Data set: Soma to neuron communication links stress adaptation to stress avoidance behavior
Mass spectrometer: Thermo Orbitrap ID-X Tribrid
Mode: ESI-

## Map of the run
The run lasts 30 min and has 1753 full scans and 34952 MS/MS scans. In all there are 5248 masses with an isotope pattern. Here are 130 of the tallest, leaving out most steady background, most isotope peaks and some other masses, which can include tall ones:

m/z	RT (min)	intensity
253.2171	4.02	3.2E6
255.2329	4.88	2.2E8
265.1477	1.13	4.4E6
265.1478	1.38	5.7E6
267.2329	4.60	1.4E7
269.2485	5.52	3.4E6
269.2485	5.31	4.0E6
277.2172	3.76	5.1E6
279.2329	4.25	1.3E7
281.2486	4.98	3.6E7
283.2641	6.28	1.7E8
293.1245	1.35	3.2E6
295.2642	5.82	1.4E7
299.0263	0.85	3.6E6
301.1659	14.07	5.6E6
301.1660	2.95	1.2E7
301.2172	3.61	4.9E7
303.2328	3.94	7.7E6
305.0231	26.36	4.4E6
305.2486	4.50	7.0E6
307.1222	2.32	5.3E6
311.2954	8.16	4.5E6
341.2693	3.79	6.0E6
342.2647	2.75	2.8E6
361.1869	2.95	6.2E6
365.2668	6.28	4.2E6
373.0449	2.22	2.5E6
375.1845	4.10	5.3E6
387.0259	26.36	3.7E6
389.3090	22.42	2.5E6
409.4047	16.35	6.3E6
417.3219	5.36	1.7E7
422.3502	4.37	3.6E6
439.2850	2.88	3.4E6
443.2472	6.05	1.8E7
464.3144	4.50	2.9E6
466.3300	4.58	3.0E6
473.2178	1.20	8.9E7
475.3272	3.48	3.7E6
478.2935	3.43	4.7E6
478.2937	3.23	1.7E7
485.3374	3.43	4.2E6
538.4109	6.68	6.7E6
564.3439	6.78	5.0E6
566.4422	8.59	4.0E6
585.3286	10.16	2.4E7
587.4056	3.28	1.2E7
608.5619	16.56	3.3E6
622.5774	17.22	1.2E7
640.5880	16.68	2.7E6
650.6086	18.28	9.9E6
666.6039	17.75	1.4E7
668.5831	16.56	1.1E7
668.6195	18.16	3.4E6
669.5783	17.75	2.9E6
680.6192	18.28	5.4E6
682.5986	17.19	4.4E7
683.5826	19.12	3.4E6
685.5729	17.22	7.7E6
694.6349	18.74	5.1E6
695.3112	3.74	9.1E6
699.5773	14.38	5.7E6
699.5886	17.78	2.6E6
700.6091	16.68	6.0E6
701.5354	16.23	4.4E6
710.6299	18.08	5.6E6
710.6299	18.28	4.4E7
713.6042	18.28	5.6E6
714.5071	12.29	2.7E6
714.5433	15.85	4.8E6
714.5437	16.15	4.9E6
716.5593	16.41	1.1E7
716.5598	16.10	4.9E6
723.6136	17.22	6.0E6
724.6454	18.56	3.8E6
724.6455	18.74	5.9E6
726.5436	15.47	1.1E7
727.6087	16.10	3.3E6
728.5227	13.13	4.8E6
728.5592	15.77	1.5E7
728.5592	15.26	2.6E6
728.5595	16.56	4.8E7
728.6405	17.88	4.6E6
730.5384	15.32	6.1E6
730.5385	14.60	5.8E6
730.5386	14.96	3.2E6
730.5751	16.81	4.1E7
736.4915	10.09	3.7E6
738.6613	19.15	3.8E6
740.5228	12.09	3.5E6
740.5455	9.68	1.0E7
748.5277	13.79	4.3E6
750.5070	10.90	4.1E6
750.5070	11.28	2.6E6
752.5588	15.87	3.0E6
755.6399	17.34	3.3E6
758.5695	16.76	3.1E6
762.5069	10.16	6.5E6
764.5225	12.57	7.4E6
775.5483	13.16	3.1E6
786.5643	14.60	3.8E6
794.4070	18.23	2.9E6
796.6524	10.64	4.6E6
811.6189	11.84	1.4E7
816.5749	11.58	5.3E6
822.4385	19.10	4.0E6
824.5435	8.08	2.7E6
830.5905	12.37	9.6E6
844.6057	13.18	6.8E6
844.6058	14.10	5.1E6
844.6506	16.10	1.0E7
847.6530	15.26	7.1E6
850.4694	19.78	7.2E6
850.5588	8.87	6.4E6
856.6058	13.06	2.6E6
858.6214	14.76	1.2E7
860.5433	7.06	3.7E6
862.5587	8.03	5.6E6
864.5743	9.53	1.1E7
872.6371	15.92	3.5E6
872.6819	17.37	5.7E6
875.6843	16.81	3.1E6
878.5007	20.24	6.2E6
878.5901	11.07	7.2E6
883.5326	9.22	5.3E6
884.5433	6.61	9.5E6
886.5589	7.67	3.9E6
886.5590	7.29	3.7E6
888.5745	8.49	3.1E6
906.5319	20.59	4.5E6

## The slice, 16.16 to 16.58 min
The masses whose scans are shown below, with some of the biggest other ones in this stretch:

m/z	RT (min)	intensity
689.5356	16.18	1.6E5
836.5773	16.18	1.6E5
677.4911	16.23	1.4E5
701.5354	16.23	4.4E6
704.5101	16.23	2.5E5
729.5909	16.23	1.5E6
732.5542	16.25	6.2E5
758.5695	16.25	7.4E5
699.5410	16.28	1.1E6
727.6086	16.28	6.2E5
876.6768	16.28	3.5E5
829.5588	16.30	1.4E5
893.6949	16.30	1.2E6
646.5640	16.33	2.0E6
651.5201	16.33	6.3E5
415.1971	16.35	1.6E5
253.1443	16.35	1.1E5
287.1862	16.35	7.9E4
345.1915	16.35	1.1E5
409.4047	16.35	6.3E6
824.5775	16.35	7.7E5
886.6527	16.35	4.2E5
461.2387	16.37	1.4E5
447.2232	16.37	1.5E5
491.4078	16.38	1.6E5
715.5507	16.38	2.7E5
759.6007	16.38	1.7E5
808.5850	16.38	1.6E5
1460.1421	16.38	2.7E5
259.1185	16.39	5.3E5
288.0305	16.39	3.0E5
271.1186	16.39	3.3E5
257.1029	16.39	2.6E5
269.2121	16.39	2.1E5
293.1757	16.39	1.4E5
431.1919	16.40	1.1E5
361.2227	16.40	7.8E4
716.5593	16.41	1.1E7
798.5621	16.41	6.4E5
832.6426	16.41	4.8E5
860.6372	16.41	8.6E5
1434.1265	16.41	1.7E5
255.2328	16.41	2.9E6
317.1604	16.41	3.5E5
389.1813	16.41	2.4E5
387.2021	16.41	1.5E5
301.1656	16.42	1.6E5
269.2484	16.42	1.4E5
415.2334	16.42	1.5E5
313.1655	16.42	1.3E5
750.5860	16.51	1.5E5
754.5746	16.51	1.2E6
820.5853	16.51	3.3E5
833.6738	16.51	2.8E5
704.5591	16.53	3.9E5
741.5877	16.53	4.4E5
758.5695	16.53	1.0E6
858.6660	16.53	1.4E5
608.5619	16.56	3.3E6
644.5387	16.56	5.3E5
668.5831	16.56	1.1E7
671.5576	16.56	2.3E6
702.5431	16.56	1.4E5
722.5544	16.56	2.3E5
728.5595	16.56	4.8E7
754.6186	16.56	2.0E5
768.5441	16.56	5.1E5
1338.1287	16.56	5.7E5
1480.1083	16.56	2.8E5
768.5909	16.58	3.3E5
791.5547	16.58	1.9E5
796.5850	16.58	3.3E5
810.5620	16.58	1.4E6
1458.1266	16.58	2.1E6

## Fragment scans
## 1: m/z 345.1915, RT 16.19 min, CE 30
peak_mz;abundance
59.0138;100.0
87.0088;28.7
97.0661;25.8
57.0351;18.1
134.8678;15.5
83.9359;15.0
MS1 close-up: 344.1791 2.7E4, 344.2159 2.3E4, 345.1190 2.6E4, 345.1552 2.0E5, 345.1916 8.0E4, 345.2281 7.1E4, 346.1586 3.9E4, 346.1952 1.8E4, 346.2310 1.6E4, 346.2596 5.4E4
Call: Ion formula C17H29O7-; adduct and structure open. (p = 0.98).
Fragment ions: m/z 97.0661 C6H9O-; m/z 87.0088 C3H3O3-; m/z 59.0138 C2H3O2-; m/z 57.0351 C3H5O-

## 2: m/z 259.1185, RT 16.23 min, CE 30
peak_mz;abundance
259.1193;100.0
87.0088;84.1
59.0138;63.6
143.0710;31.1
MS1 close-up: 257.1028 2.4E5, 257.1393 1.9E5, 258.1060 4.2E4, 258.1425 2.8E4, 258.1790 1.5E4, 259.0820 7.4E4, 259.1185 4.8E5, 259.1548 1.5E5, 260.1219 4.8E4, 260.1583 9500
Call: Ion formula C12H19O6-; adduct and structure open. (p = 0.99).
Fragment ions: m/z 259.1193 C12H19O6- precursor; m/z 143.0710 C7H11O3-; m/z 87.0088 C3H3O3-; m/z 59.0138 C2H3O2-

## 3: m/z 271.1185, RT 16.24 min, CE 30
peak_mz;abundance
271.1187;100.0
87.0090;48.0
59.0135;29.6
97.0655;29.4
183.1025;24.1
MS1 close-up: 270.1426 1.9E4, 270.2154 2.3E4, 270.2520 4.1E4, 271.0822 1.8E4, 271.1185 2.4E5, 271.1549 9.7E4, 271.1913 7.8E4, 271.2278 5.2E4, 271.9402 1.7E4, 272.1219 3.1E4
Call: Ion formula C13H19O6-; adduct and structure open. (p = 0.97).
Fragment ions: m/z 271.1187 C13H19O6- precursor; m/z 183.1025 C10H15O3-; m/z 97.0655 C6H9O-; m/z 87.0090 C3H3O3-; m/z 59.0135 C2H3O2-

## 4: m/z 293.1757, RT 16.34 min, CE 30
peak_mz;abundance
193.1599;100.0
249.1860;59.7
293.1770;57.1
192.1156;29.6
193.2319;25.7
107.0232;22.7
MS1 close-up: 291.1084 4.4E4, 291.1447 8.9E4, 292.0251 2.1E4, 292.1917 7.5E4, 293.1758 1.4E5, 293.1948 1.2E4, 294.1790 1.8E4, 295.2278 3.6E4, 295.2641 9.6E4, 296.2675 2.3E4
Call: Ion formula C17H25O4-; adduct and structure open. (p = 0.94).
Fragment ions: m/z 293.1770 C17H25O4- precursor; m/z 249.1860 C16H25O2-; m/z 193.1599 C13H21O-; m/z 192.1156 C12H16O2-•

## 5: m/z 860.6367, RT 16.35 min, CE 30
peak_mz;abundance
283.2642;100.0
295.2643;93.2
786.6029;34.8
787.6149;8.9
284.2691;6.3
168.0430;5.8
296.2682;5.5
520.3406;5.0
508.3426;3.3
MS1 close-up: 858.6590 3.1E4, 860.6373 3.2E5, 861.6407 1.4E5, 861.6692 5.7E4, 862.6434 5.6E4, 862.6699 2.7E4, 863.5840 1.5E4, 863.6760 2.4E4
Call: Level 3: PC 18:0_19:1 | C45H88NO8P | [M+CH3COO]-.
Fragment ions: m/z 786.6029 C44H85NO8P-; m/z 520.3406 C26H51NO7P-; m/z 295.2643 C19H35O2-; m/z 283.2642 C18H35O2-; m/z 168.0430 C4H11NO4P-

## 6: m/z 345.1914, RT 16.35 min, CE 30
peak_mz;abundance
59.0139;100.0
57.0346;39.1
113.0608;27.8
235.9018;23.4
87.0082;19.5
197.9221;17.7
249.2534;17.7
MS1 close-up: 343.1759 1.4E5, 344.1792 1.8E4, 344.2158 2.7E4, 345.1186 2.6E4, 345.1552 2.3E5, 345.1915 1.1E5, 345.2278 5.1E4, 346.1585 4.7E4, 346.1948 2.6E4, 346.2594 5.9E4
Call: Ion formula C17H29O7-; adduct and structure open. (p = 0.98).
Fragment ions: m/z 113.0608 C6H9O2-; m/z 87.0082 C3H3O3-; m/z 59.0139 C2H3O2-; m/z 57.0346 C3H5O-

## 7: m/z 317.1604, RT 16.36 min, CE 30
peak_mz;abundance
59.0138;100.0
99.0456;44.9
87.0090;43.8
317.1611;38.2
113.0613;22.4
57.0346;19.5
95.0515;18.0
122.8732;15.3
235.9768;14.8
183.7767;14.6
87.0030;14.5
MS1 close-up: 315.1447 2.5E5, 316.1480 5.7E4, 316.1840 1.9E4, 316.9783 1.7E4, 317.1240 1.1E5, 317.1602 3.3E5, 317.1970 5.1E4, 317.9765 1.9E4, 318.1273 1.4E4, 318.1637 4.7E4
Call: Ion formula C15H25O7-; adduct and structure open. (p = 0.92).
Fragment ions: m/z 317.1611 C15H25O7- precursor; m/z 113.0613 C6H9O2-; m/z 99.0456 C5H7O2-; m/z 87.0090 C3H3O3-; m/z 59.0138 C2H3O2-; m/z 57.0346 C3H5O-

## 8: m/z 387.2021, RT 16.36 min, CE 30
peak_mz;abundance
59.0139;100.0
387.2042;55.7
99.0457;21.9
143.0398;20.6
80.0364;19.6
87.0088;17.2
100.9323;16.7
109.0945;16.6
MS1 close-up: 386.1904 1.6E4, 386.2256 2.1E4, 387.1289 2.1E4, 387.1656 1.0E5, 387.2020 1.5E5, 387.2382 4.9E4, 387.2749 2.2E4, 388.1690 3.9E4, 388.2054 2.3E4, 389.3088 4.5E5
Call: Ion formula C19H31O8-; adduct and structure open. (p = 0.99).
Fragment ions: m/z 387.2042 C19H31O8- precursor; m/z 99.0457 C5H7O2-; m/z 87.0088 C3H3O3-; m/z 59.0139 C2H3O2-

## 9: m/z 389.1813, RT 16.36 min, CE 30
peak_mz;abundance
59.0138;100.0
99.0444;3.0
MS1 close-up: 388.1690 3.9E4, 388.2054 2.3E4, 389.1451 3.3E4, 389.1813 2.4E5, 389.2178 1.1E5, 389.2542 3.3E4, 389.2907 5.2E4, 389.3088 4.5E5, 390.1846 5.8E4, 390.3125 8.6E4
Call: Ion formula C18H29O9-; adduct and structure open. (p = 0.98).
Fragment ions: m/z 59.0138 C2H3O2-

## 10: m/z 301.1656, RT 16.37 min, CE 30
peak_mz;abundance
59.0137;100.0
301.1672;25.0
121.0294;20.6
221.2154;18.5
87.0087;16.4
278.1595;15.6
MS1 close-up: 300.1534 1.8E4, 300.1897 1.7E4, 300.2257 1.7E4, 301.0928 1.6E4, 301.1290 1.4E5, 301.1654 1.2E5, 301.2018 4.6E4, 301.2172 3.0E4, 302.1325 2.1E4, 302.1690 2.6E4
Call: Ion formula C15H25O6-; adduct and structure open. (p = 0.96).
Fragment ions: m/z 301.1672 C15H25O6- precursor; m/z 121.0294 C7H5O2-; m/z 87.0087 C3H3O3-; m/z 59.0137 C2H3O2-

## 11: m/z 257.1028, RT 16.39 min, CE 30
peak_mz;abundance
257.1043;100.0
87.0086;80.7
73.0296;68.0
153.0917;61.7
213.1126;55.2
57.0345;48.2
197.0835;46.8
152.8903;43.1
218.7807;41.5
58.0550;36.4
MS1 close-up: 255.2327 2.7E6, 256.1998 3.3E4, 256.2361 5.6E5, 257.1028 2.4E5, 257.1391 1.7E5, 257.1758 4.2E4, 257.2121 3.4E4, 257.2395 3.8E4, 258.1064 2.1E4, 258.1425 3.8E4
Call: Ion formula C12H17O6-; adduct and structure open. (p = 0.91).
Fragment ions: m/z 257.1043 C12H17O6- precursor; m/z 213.1126 C11H17O4-; m/z 153.0917 C9H13O2-; m/z 87.0086 C3H3O3-; m/z 73.0296 C3H5O2-; m/z 57.0345 C3H5O-

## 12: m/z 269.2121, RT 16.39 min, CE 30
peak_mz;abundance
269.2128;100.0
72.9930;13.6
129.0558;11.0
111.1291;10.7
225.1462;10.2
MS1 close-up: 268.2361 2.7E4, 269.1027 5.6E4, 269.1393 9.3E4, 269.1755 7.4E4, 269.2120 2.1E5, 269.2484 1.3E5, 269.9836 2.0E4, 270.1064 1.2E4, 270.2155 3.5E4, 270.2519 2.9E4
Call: Ion formula C16H29O3-; adduct and structure open. (p = 0.90).
Fragment ions: m/z 269.2128 C16H29O3- precursor; m/z 129.0558 C6H9O3-; m/z 72.9930 C2HO3-

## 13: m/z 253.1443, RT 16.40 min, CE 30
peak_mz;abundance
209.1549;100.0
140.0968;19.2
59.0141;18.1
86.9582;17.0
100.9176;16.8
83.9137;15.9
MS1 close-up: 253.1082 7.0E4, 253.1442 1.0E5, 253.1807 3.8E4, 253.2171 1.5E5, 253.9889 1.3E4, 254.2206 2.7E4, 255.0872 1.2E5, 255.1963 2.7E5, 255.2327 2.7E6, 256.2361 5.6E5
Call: C14H21O4-; most likely C14H22O4 as [M-H]-. No structure assigned. (p = 0.97).
Fragment ions: m/z 209.1549 C13H21O2-; m/z 59.0141 C2H3O2-
Chance of each structure for C14H22O4 [M-H]-: C=C1C(=O)OC(CCCCCCCC)C1C(=O)O: 0.29; 4-methyl-2-octyl-5-oxo-2H-furan-3-carboxylic acid, CCCCCCCCC1OC(=O)C(C)=C1C(=O)O: 0.05; none of these: 0.66

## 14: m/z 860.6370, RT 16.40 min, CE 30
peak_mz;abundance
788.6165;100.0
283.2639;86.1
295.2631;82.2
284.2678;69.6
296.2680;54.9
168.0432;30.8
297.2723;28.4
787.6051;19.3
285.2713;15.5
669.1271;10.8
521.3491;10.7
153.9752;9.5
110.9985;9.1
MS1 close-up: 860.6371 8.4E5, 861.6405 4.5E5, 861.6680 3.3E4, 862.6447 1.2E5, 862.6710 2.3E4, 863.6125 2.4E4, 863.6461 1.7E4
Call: C47H91NO10P-; most likely C46H90NO8P as [M+HCOO]-. No structure assigned. (p = 0.95). Likely class: Glycerophospholipids.
Fragment ions: m/z 788.6165 C44H87NO8P-; m/z 283.2639 C18H35O2-; m/z 168.0432 C4H11NO4P-

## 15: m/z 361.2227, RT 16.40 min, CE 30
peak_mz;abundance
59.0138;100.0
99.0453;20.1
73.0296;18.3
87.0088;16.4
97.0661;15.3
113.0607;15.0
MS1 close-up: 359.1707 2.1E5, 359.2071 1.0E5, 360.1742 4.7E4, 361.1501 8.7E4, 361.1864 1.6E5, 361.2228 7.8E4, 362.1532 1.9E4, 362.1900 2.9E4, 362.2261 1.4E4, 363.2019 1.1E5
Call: Ion formula C18H33O7-; adduct and structure open. (p = 0.99).
Fragment ions: m/z 113.0607 C6H9O2-; m/z 99.0453 C5H7O2-; m/z 97.0661 C6H9O-; m/z 87.0088 C3H3O3-; m/z 73.0296 C3H5O2-; m/z 59.0138 C2H3O2-

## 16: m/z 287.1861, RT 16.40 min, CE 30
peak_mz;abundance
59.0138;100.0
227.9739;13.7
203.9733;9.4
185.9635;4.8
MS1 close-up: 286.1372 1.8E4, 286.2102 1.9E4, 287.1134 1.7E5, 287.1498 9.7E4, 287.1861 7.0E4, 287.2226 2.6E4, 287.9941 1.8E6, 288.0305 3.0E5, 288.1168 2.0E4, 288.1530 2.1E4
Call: Ion formula C15H27O5-; adduct and structure open. This ion alone may not settle the call. (p = 0.90).
Fragment ions: m/z 59.0138 C2H3O2-

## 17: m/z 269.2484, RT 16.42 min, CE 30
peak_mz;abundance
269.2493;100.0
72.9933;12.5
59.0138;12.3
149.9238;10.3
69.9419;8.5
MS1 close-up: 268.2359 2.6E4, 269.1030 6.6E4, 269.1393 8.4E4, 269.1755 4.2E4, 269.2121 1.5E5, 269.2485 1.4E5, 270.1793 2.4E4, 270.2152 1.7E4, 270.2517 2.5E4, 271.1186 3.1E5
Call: Best ion formula, uncertain: C17H33O2-. A better scan would help confirm this. The spectrum may be mixed.

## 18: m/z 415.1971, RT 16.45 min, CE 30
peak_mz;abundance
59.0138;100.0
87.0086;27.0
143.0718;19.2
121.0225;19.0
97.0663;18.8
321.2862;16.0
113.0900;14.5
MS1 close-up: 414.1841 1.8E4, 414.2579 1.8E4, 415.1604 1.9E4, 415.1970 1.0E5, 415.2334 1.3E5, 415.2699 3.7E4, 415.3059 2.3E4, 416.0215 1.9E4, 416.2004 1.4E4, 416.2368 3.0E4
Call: Best ion formula, uncertain: C20H31O9-. (p = 0.71) The spectrum may be mixed.
Fragment ions: m/z 143.0718 C7H11O3-; m/z 97.0663 C6H9O-; m/z 87.0086 C3H3O3-; m/z 59.0138 C2H3O2-

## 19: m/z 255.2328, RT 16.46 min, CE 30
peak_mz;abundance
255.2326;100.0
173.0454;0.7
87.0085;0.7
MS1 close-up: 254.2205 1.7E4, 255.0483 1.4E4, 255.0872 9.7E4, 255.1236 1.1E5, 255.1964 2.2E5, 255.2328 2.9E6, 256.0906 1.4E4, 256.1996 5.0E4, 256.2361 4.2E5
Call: Best ion formula, uncertain: C16H31O2-. A better scan would help confirm this.

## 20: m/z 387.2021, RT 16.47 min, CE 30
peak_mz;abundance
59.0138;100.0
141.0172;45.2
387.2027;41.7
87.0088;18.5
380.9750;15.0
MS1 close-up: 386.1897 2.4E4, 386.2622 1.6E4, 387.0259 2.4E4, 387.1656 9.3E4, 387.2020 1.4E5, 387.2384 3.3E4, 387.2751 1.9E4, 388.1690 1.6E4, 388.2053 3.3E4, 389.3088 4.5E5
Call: Best ion formula, uncertain: C19H31O8-. (p = 0.85) The spectrum may be mixed.
Fragment ions: m/z 387.2027 C19H31O8- precursor; m/z 87.0088 C3H3O3-; m/z 59.0138 C2H3O2-

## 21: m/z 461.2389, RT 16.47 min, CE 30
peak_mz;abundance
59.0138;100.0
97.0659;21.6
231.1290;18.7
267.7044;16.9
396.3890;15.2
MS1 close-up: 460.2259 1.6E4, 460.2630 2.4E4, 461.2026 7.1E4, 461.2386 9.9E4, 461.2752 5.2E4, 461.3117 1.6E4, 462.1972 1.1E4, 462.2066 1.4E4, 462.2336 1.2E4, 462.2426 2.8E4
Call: Best ion formula, uncertain: C22H37O10-. (p = 0.68) The spectrum may be mixed.
Fragment ions: m/z 97.0659 C6H9O-; m/z 59.0138 C2H3O2-

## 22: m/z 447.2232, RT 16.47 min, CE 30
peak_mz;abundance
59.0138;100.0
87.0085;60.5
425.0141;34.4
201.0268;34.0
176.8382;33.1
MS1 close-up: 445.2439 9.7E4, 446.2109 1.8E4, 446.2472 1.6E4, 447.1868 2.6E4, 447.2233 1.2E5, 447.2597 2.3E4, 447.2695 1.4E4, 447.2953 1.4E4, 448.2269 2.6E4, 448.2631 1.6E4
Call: Best ion formula, uncertain: C21H35O10-. (p = 0.89).
Fragment ions: m/z 87.0085 C3H3O3-; m/z 59.0138 C2H3O2-

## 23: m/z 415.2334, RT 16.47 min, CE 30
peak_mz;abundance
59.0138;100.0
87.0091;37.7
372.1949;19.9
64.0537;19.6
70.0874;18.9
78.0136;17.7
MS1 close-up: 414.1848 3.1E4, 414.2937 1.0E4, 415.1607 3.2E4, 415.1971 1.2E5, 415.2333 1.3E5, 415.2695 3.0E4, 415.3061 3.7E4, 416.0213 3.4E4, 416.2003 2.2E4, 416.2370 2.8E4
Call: Best ion formula, uncertain: C21H35O8-. (p = 0.72) The spectrum may be mixed.
Fragment ions: m/z 87.0091 C3H3O3-; m/z 59.0138 C2H3O2-

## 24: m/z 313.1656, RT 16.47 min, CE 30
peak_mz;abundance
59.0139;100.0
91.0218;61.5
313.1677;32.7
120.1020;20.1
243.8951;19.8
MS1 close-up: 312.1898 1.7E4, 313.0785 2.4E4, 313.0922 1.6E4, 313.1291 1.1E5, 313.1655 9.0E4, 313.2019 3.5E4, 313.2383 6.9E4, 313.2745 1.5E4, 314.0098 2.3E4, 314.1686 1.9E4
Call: Best ion formula, uncertain: C16H25O6-. A better scan would help confirm this. The spectrum may be mixed.

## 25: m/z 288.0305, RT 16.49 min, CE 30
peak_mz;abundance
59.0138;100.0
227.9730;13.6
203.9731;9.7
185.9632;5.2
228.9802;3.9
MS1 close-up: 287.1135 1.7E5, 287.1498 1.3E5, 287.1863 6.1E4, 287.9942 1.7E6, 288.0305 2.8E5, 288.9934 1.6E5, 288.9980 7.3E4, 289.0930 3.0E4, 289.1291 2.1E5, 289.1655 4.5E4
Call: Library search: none. Ranked ion formulas (unconfirmed): C11H12Cl2N3O2-, score 0.18. The spectrum may be mixed.

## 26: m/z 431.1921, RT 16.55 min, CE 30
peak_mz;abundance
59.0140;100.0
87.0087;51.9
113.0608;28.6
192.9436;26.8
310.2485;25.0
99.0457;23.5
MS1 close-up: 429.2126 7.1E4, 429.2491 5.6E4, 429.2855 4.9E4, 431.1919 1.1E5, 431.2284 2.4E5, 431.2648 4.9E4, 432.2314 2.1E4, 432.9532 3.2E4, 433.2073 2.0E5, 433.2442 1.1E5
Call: Ion formula C20H31O10-; adduct and structure open. (p = 0.95).
Fragment ions: m/z 113.0608 C6H9O2-; m/z 99.0457 C5H7O2-; m/z 87.0087 C3H3O3-; m/z 59.0140 C2H3O2-

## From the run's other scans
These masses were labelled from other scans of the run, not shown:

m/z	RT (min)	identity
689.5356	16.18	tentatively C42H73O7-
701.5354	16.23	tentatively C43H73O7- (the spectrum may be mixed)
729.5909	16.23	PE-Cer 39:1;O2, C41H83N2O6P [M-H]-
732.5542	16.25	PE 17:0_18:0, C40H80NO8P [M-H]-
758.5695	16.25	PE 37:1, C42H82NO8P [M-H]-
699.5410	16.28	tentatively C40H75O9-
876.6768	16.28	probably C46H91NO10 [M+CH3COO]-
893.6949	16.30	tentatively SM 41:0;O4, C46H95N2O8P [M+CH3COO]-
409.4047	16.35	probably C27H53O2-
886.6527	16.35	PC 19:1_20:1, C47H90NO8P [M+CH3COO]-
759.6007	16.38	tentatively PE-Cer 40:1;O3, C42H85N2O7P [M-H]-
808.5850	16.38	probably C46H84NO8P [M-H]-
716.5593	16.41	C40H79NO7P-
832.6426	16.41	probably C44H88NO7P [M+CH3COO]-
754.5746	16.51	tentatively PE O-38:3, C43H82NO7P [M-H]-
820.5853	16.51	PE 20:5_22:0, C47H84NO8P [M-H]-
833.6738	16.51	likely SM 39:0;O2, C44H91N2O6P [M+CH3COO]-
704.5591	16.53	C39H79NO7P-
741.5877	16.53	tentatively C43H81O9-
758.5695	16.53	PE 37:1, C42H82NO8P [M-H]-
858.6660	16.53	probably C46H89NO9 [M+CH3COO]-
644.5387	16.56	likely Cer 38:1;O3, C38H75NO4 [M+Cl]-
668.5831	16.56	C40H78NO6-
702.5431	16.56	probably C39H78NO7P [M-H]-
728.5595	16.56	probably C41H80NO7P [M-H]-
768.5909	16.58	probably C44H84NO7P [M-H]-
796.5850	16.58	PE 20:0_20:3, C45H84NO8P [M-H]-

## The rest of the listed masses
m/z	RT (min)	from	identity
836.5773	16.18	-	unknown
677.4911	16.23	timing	probably [M+Cl]- of the molecule that gives 701.5354 (tentatively C41H70O5)
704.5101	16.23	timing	probably [M+NO3]- of the molecule that gives 701.5354 (tentatively C41H70O5)
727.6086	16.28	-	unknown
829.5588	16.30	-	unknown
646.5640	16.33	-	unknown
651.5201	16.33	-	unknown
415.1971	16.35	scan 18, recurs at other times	tentatively C20H31O9- (the spectrum may be mixed) (perhaps background, or a peak's tail)
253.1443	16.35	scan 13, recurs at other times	probably C14H22O4 [M-H]- (perhaps background, or a peak's tail)
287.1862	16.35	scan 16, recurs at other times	probably C15H27O5- (perhaps background, or a peak's tail)
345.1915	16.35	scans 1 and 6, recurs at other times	C17H29O7- (perhaps background, or a peak's tail)
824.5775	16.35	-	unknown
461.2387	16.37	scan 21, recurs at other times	tentatively C22H37O10- (the spectrum may be mixed) (perhaps background, or a peak's tail)
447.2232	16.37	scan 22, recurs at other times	tentatively C21H35O10- (perhaps background, or a peak's tail)
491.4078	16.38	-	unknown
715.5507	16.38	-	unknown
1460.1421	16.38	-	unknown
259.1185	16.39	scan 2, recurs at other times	C12H19O6- (perhaps background, or a peak's tail)
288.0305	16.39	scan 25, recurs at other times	unknown (perhaps background, or a peak's tail)
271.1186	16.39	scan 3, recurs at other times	C13H19O6- (perhaps background, or a peak's tail)
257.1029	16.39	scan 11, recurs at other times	C12H17O6- (perhaps background, or a peak's tail)
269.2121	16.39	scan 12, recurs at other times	C16H29O3- (perhaps background, or a peak's tail)
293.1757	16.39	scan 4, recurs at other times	C17H25O4- (perhaps background, or a peak's tail)
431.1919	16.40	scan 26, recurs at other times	C20H31O10- (perhaps background, or a peak's tail)
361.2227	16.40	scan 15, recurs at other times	C18H33O7- (perhaps background, or a peak's tail)
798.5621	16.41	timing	probably [M-H+CH3COONa]- of the molecule that gives 716.5593 (C40H80NO7P)
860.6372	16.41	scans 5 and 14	PC 18:0_19:1, C45H88NO8P [M+CH3COO]-
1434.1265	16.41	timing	probably [2M-H]- of the molecule that gives 716.5593 (C40H80NO7P)
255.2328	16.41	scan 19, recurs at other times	tentatively C16H31O2- (perhaps background, or a peak's tail)
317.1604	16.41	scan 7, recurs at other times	C15H25O7- (perhaps background, or a peak's tail)
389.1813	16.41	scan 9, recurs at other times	C18H29O9- (perhaps background, or a peak's tail)
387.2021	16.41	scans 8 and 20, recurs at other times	C19H31O8- (perhaps background, or a peak's tail)
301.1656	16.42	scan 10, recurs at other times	C15H25O6- (perhaps background, or a peak's tail)
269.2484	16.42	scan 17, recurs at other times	tentatively C17H33O2- (the spectrum may be mixed) (perhaps background, or a peak's tail)
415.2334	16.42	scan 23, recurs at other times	tentatively C21H35O8- (the spectrum may be mixed) (perhaps background, or a peak's tail)
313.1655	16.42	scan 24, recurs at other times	tentatively C16H25O6- (the spectrum may be mixed) (perhaps background, or a peak's tail)
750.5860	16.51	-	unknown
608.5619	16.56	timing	probably [M-H]- of the molecule that gives 644.5387 (likely Cer 38:1;O3)
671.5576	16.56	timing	probably [M+NO3]- of the molecule that gives 644.5387 (likely Cer 38:1;O3)
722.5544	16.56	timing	probably [M+CF3COO]- of the molecule that gives 644.5387 (likely Cer 38:1;O3)
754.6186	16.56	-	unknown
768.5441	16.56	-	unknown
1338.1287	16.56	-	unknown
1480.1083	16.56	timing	probably [2M+Na-2H]- of the molecule that gives 728.5595 (C41H80NO7P)
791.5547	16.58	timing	probably [M+NO3]- of the molecule that gives 728.5595 (C41H80NO7P)
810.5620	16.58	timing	probably [M-H+CH3COONa]- of the molecule that gives 728.5595 (C41H80NO7P)
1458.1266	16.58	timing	probably [2M-H]- of the molecule that gives 728.5595 (C41H80NO7P)

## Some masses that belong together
- At 16.23 min, 3 masses probably come from one molecule, C41H70O5: 701.5354 [M+CH3COO]-, 677.4911 [M+Cl]- and 704.5101 [M+NO3]-.
- At 16.41 min, 3 masses probably come from one molecule, C40H80NO7P: 716.5593 [M-H]-, 798.5621 [M-H+CH3COONa]- and 1434.1265 [2M-H]-.
- At 16.56 min, 4 masses probably come from one molecule, likely Cer 38:1;O3 (C38H75NO4): 644.5387 [M+Cl]-, 608.5619 [M-H]-, 671.5576 [M+NO3]- and 722.5544 [M+CF3COO]-.
- At 16.56 min, 5 masses probably come from one molecule, C41H80NO7P: 728.5595 [M-H]-, 791.5547 [M+NO3]-, 810.5620 [M-H+CH3COONa]-, 1458.1266 [2M-H]- and 1480.1083 [2M+Na-2H]-.